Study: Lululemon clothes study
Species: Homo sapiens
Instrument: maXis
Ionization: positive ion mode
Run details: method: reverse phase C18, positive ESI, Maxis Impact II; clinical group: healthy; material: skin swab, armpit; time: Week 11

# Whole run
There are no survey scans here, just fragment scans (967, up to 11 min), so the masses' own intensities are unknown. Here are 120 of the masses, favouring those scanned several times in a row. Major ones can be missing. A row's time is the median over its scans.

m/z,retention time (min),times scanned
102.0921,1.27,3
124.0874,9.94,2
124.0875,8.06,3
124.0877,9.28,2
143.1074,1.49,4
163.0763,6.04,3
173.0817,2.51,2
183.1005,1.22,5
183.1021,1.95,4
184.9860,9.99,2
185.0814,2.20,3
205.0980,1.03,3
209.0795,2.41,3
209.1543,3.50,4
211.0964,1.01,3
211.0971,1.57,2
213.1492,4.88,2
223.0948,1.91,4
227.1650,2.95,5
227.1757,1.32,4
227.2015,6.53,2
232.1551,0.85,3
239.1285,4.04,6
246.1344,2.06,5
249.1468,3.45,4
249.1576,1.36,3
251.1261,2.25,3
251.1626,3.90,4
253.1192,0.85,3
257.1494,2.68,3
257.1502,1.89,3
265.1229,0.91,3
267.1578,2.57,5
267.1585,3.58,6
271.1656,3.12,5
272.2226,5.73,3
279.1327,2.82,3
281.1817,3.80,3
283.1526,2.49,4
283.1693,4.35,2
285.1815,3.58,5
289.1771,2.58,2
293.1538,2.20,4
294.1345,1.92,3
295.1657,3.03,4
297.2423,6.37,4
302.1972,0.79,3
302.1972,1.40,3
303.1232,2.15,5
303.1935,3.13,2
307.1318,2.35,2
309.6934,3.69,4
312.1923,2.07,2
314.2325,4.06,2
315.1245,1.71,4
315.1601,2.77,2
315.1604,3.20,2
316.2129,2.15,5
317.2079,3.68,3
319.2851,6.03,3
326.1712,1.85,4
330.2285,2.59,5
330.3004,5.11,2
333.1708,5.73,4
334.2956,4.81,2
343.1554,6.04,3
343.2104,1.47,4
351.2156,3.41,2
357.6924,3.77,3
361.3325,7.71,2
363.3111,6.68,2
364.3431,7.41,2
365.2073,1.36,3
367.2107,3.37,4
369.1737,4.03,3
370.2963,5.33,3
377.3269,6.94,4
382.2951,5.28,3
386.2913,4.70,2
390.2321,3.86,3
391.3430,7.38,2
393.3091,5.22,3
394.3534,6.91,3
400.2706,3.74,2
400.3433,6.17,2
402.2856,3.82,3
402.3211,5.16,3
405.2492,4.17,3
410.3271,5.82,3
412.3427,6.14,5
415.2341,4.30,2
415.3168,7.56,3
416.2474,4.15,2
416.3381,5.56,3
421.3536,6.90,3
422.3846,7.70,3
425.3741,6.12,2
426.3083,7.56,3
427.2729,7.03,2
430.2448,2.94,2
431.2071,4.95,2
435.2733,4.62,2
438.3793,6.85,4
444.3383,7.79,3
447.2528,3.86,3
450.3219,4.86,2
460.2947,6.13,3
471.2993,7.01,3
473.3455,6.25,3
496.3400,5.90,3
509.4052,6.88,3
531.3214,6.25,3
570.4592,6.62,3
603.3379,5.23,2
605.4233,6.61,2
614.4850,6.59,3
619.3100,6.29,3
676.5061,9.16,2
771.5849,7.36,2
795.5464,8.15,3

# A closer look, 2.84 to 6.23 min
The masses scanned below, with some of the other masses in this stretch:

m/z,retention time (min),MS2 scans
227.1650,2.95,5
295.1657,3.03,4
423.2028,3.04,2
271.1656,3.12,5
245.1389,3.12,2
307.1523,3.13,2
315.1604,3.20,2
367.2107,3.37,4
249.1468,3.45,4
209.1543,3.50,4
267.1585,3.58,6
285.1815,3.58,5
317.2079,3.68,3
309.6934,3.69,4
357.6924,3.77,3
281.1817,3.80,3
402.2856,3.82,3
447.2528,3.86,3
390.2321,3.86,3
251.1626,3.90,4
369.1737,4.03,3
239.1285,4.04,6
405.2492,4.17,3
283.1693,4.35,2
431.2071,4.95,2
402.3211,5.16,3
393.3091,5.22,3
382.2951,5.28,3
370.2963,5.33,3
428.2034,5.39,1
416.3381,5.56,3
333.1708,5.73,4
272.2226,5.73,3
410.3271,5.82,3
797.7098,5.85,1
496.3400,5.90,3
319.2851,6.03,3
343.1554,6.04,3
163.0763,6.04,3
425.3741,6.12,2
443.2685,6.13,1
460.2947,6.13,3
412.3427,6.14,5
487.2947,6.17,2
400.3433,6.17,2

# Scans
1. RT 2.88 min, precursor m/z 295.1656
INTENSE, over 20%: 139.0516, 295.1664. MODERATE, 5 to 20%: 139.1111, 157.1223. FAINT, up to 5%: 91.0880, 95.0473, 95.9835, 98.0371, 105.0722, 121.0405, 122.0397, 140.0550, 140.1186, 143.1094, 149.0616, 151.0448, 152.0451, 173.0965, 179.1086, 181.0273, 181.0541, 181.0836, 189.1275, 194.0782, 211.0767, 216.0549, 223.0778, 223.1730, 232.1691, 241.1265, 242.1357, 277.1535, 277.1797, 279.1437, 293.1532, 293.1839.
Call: C15H23N2O4+; most likely C15H22N2O4 as [M+H]+. No structure assigned. A better scan would help confirm this. (p = 0.79).
Assigned peaks: 91.0880: C3H11N2O+; 95.0473: C6H7O+; 121.0405: C6H5N2O+; 139.0516: C6H7N2O2+; 139.1111: C9H15O+; 149.0616: C9H9O2+; 157.1223: C9H17O2+; 173.0965: C12H13O+; 179.1086: C11H15O2+; 189.1275: C13H17O+; 277.1535: C15H21N2O3+ loss of H2O; 295.1664: precursor

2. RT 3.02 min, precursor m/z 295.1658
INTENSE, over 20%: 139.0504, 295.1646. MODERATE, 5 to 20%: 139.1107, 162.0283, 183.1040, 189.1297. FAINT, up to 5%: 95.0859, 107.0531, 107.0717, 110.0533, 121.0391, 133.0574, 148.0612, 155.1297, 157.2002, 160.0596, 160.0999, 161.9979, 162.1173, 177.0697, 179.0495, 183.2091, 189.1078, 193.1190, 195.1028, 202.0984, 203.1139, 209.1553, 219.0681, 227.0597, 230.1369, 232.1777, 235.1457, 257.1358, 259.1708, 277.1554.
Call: C15H23N2O4+; most likely C15H22N2O4 as [M+H]+. No structure assigned. A better scan would help confirm this. (p = 0.78).
Assigned peaks: 95.0859: C7H11+; 107.0717: C4H11O3+; 121.0391: C6H5N2O+; 139.0504: C6H7N2O2+; 139.1107: C9H15O+; 148.0612: C5H10NO4+; 160.0596: C6H10NO4+; 177.0697: C14H9+; 189.1297: C13H17O+; 193.1190: C7H17N2O4+; 195.1028: C11H15O3+; 209.1553: C13H21O2+ loss of C2H2N2O2; 230.1369: C11H20NO4+ loss of C4H3N; 235.1457: C13H19N2O2+ loss of C2H4O2; 277.1554: C15H21N2O3+ loss of H2O; 295.1646: precursor

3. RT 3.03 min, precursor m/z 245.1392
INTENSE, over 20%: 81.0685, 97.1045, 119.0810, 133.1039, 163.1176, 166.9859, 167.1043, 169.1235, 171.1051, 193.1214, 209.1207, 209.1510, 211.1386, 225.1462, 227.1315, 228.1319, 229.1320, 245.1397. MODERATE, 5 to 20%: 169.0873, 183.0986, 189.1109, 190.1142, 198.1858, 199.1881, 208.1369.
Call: Ion formula probably C12H21O5+. A better scan would help confirm this. Some main peaks are unassigned, so the spectrum may be mixed.

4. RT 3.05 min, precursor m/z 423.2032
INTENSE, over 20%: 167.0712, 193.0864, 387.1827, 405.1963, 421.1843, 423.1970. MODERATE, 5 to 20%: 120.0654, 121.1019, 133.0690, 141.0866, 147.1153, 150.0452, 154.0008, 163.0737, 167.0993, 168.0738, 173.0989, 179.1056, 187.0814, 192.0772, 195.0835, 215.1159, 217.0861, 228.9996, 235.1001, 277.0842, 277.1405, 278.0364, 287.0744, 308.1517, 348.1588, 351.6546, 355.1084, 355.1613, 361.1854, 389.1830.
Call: Ion formula probably C22H31O8+.

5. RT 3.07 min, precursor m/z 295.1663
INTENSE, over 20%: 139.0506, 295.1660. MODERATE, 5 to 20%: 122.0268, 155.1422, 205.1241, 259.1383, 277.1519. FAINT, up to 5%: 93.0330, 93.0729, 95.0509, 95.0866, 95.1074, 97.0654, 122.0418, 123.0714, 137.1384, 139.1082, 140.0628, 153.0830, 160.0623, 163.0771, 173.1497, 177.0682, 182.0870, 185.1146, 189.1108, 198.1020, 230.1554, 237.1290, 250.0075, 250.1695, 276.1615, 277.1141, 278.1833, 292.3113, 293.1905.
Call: C15H23N2O4+; most likely C15H22N2O4 as [M+H]+. No structure assigned. A better scan would help confirm this. (p = 0.79).
Assigned peaks: 93.0330: C6H5O+; 95.0509: C6H7O+; 95.0866: C7H11+; 97.0654: C6H9O+; 139.0506: C6H7N2O2+; 155.1422: C10H19O+; 160.0623: C6H10NO4+; 163.0771: C10H11O2+; 177.0682: C14H9+; 189.1108: C9H17O4+; 205.1241: C13H17O2+ loss of C2H6N2O2; 277.1519: C15H21N2O3+ loss of H2O; 295.1660: precursor

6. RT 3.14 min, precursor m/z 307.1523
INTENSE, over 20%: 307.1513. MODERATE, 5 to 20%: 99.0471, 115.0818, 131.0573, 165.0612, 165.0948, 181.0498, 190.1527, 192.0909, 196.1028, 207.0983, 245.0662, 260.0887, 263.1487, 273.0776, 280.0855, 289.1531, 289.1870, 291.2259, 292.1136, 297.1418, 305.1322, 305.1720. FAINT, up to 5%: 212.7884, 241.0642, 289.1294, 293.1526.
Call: Ion formula probably C17H23O5+. A better scan would help confirm this.

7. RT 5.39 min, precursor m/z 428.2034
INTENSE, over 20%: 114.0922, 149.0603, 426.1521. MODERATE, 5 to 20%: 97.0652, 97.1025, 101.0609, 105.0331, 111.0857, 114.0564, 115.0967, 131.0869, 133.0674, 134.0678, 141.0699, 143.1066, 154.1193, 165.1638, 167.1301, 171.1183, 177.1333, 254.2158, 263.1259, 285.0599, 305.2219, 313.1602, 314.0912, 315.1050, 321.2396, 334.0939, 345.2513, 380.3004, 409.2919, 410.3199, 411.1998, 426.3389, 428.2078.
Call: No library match. Formula: undetermined. Low-mass fragments fit 114.0564 C5H8NO2+, 97.1025 C7H13+.

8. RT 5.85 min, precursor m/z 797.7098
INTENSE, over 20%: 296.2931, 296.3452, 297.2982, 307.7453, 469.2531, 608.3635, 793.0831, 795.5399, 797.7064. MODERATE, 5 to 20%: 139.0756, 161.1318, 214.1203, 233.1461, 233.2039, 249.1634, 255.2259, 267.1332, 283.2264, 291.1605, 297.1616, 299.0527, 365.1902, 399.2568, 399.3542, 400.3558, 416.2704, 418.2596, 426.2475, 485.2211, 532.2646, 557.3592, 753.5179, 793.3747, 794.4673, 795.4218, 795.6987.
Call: [2M+H]+ of C23H46N2O3; a weak lead is pendecamaine, CCCCCCCCCCCCCCCC(=O)NCCC[N+](C)(C)CC(=O)[O-] or something close to it. Another ion of the same compound would help confirm this. (p = 0.62).
Assigned peaks: 139.0756: C8H11O2+; 161.1318: C12H17+; 233.2039: C15H25N2+; 249.1634: C19H21+; 283.2264: C17H31O3+; 296.2931: C19H38NO+; 297.2982: C17H37N4+; 399.3542: C23H47N2O3+; 418.2596: C24H36NO5+; 797.7064: precursor

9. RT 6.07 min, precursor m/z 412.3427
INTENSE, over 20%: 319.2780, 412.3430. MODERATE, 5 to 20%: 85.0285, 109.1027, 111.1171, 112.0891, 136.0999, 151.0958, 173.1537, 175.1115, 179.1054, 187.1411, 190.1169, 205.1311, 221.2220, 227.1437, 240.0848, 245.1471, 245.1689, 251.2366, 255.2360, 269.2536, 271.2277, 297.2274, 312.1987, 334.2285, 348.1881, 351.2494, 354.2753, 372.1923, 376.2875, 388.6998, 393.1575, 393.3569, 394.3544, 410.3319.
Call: Ion formula probably C24H46NO4+. A better scan would help confirm this.

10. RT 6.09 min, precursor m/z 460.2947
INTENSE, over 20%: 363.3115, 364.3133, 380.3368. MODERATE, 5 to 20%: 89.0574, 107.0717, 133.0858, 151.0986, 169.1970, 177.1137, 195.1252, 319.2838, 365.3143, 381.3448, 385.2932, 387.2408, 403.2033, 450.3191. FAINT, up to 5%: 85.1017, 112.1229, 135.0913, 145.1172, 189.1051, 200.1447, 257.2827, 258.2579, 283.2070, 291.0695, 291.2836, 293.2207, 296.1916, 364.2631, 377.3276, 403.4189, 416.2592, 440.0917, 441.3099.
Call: [M+NH4]+ of C20H42O8S; a weak lead is CCCCCCCCCCCCOCCOCCOCCOCCOS(=O)(=O)O or something close to it. (p = 0.60).
Assigned peaks: 85.1017: C6H13+; 107.0717: C4H11O3+; 133.0858: C6H13O3+; 169.1970: C12H25+; 177.1137: C8H17O4+; 257.2827: C17H37O+; 283.2070: C17H31OS+; 296.1916: C13H30NO4S+; 319.2838: C18H39O4+; 363.3115: C20H43O5+ loss of H3NO3S

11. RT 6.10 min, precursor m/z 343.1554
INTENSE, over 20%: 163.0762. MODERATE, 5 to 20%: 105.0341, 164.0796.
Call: [M+H]+ of C20H22O5; best candidate, uncertain: Di(propylene glycol) dibenzoate, CC(COCC(C)OC(=O)c1ccccc1)OC(=O)c1ccccc1. (p = 0.61).
Assigned peaks: 105.0341: C7H5O+; 163.0762: C10H11O2+
Possible structures for C20H22O5 [M+H]+ (probability): Di(propylene glycol) dibenzoate, CC(COCC(C)OC(=O)c1ccccc1)OC(=O)c1ccccc1: 61%; 2-(2-benzoyloxypropoxy)propyl benzoate, CC(COC(=O)c1ccccc1)OCC(C)OC(=O)c1ccccc1: 11%; 3-(3-benzoyloxypropoxy)propyl benzoate, O=C(OCCCOCCCOC(=O)c1ccccc1)c1ccccc1: 10%; 2-(1-benzoyloxypropan-2-yloxy)propyl benzoate, CC(COC(=O)c1ccccc1)OC(C)COC(=O)c1ccccc1: 9%; none of these: 9%

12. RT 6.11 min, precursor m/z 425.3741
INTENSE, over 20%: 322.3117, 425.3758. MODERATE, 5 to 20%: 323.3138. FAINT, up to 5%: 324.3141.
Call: [M+H]+ of C25H48N2O3; a weak lead is CCCCCCCCC=CCCCCCCCC(=O)NCCC[N+](C)(C)CC(=O)[O-] or something close to it. (p = 0.66).
Assigned peaks: 322.3117: C21H40NO+; 425.3758: precursor

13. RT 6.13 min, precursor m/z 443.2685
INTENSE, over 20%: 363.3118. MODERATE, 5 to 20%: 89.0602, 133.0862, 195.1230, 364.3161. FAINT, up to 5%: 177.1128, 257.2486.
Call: Elutes with scan 10, and the two masses fit one molecule, C20H42O8S, as [M+NH4]+ there and [M+H]+ here. Likely CCCCCCCCCCCCOCCOCCOCCOCCOS(=O)(=O)O or a close isomer (C20H42O8S, [M+H]+). (p = 0.74). Class: Organic sulfuric acids and derivatives.
Assigned peaks: 89.0602: C4H9O2+; 133.0862: C6H13O3+; 177.1128: C8H17O4+; 195.1230: C8H19O5+; 257.2486: C16H33O2+; 363.3118: C20H43O5+ loss of SO3

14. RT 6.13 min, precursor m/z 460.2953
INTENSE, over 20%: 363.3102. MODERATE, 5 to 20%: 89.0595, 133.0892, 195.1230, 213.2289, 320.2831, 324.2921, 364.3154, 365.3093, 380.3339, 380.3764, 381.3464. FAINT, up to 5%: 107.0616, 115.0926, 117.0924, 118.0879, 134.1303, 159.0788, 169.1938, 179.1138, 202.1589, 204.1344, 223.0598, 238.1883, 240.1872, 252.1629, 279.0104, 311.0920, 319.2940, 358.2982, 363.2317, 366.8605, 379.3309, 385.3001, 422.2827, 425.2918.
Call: Appears at about the same time as scan 13, and the two masses fit one molecule, C20H42O8S, as [M+H]+ there and [M+NH4]+ here. [M+NH4]+ of C20H42O8S; a weak lead is CCCCCCCCCCCCOCCOCCOCCOCCOS(=O)(=O)O or something close to it. (p = 0.59).
Assigned peaks: 89.0595: C4H9O2+; 169.1938: C12H25+; 195.1230: C8H19O5+; 202.1589: C14H20N+; 320.2831: C17H38NO4+; 363.3102: C20H43O5+ loss of H3NO3S

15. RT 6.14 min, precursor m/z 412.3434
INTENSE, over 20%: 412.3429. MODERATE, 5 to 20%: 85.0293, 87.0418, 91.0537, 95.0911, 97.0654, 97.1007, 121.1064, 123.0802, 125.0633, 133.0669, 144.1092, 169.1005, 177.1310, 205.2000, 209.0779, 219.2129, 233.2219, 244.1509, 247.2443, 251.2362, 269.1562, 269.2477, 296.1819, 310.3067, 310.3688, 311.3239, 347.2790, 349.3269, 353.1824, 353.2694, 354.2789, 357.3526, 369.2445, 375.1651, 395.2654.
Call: Ion formula C24H46NO4+; adduct and structure open. A better scan would help confirm this.

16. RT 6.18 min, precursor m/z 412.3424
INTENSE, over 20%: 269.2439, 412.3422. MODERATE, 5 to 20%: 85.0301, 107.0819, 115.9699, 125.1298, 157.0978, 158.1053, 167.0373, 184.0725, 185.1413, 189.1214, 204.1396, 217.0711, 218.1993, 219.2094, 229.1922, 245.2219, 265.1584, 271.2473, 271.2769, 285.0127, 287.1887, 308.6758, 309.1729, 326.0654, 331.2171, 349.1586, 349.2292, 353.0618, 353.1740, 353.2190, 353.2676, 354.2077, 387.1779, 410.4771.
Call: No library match. Formula: undetermined. Precursor loses C3H9N to 353.2676. Low-mass fragments fit 85.0301 C4H5O2+.

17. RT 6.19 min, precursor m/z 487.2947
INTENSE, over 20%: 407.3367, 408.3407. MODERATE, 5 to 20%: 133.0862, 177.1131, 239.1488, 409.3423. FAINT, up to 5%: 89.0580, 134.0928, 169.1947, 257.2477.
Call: Likely C12-alkyl-5-ethoxy-sulfate, CCCCCCCCCCCCOCCOCCOCCOCCOCCOS(=O)(=O)O or a close isomer (C22H46O9S, [M+H]+). (p = 0.73).
Assigned peaks: 89.0580: C4H9O2+; 133.0862: C6H13O3+; 177.1131: C8H17O4+; 407.3367: C22H47O6+ loss of SO3

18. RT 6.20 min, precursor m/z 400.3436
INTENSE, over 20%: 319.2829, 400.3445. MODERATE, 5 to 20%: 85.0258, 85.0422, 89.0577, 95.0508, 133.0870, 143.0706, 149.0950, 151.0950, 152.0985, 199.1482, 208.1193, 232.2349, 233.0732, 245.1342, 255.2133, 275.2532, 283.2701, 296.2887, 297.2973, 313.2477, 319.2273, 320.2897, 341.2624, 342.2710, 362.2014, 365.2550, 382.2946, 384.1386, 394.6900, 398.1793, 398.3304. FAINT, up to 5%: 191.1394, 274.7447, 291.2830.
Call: Ion formula probably C23H46NO4+. A better scan would help confirm this.

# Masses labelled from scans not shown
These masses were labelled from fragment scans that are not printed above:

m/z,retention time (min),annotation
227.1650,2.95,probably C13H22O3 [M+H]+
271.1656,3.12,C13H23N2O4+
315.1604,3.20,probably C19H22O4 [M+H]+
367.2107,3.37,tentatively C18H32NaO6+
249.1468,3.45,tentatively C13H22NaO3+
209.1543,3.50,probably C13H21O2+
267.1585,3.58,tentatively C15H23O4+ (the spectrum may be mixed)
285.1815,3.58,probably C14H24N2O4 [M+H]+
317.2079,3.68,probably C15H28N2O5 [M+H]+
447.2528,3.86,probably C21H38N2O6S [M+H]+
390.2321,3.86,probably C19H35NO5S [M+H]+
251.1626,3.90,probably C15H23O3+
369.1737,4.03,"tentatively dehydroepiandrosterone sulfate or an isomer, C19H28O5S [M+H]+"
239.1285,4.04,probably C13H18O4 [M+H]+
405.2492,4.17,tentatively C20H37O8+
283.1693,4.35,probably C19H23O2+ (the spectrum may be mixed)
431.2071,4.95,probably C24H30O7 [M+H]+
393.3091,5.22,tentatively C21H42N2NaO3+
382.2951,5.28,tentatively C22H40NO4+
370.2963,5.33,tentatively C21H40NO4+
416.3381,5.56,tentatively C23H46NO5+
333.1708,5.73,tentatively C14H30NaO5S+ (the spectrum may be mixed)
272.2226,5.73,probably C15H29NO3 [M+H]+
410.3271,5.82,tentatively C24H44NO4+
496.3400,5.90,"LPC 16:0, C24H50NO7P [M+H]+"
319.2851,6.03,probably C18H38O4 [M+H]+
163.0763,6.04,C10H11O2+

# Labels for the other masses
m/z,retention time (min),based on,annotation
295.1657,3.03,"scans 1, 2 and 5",probably C15H22N2O4 [M+H]+
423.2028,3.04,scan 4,tentatively C22H31O8+
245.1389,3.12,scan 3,tentatively C12H21O5+ (the spectrum may be mixed)
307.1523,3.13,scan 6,tentatively C17H23O5+
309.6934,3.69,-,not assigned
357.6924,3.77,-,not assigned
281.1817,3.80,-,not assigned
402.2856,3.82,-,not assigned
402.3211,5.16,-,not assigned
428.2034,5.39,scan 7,not assigned
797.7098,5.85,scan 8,"tentatively pendecamaine or an isomer, C23H46N2O3 [2M+H]+, usually a lab contaminant"
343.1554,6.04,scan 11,"tentatively Di(propylene glycol) dibenzoate, C20H22O5 [M+H]+, usually a lab contaminant"
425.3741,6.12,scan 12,"tentatively CCCCCCCCC=CCCCCCCCC(=O)NCCC[N+](C)(C)CC(=O)[O-] or an isomer, C25H48N2O3 [M+H]+, usually a lab contaminant"
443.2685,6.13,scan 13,"likely CCCCCCCCCCCCOCCOCCOCCOCCOS(=O)(=O)O or an isomer, C20H42O8S [M+H]+, usually a lab contaminant"
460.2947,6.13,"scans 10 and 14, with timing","probably [M+NH4]+ of the molecule that gives 443.2685 (likely CCCCCCCCCCCCOCCOCCOCCOCCOS(=O)(=O)O or an isomer), usually a lab contaminant"
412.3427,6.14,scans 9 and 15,tentatively C24H46NO4+
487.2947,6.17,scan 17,"likely C12-alkyl-5-ethoxy-sulfate or an isomer, C22H46O9S [M+H]+, usually a lab contaminant"
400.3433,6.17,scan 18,tentatively C23H46NO4+

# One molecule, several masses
- At 6.13 min, 2 masses probably come from one molecule, likely CCCCCCCCCCCCOCCOCCOCCOCCOS(=O)(=O)O or an isomer (C20H42O8S), usually a lab contaminant: 443.2685 [M+H]+ and 460.2947 [M+NH4]+.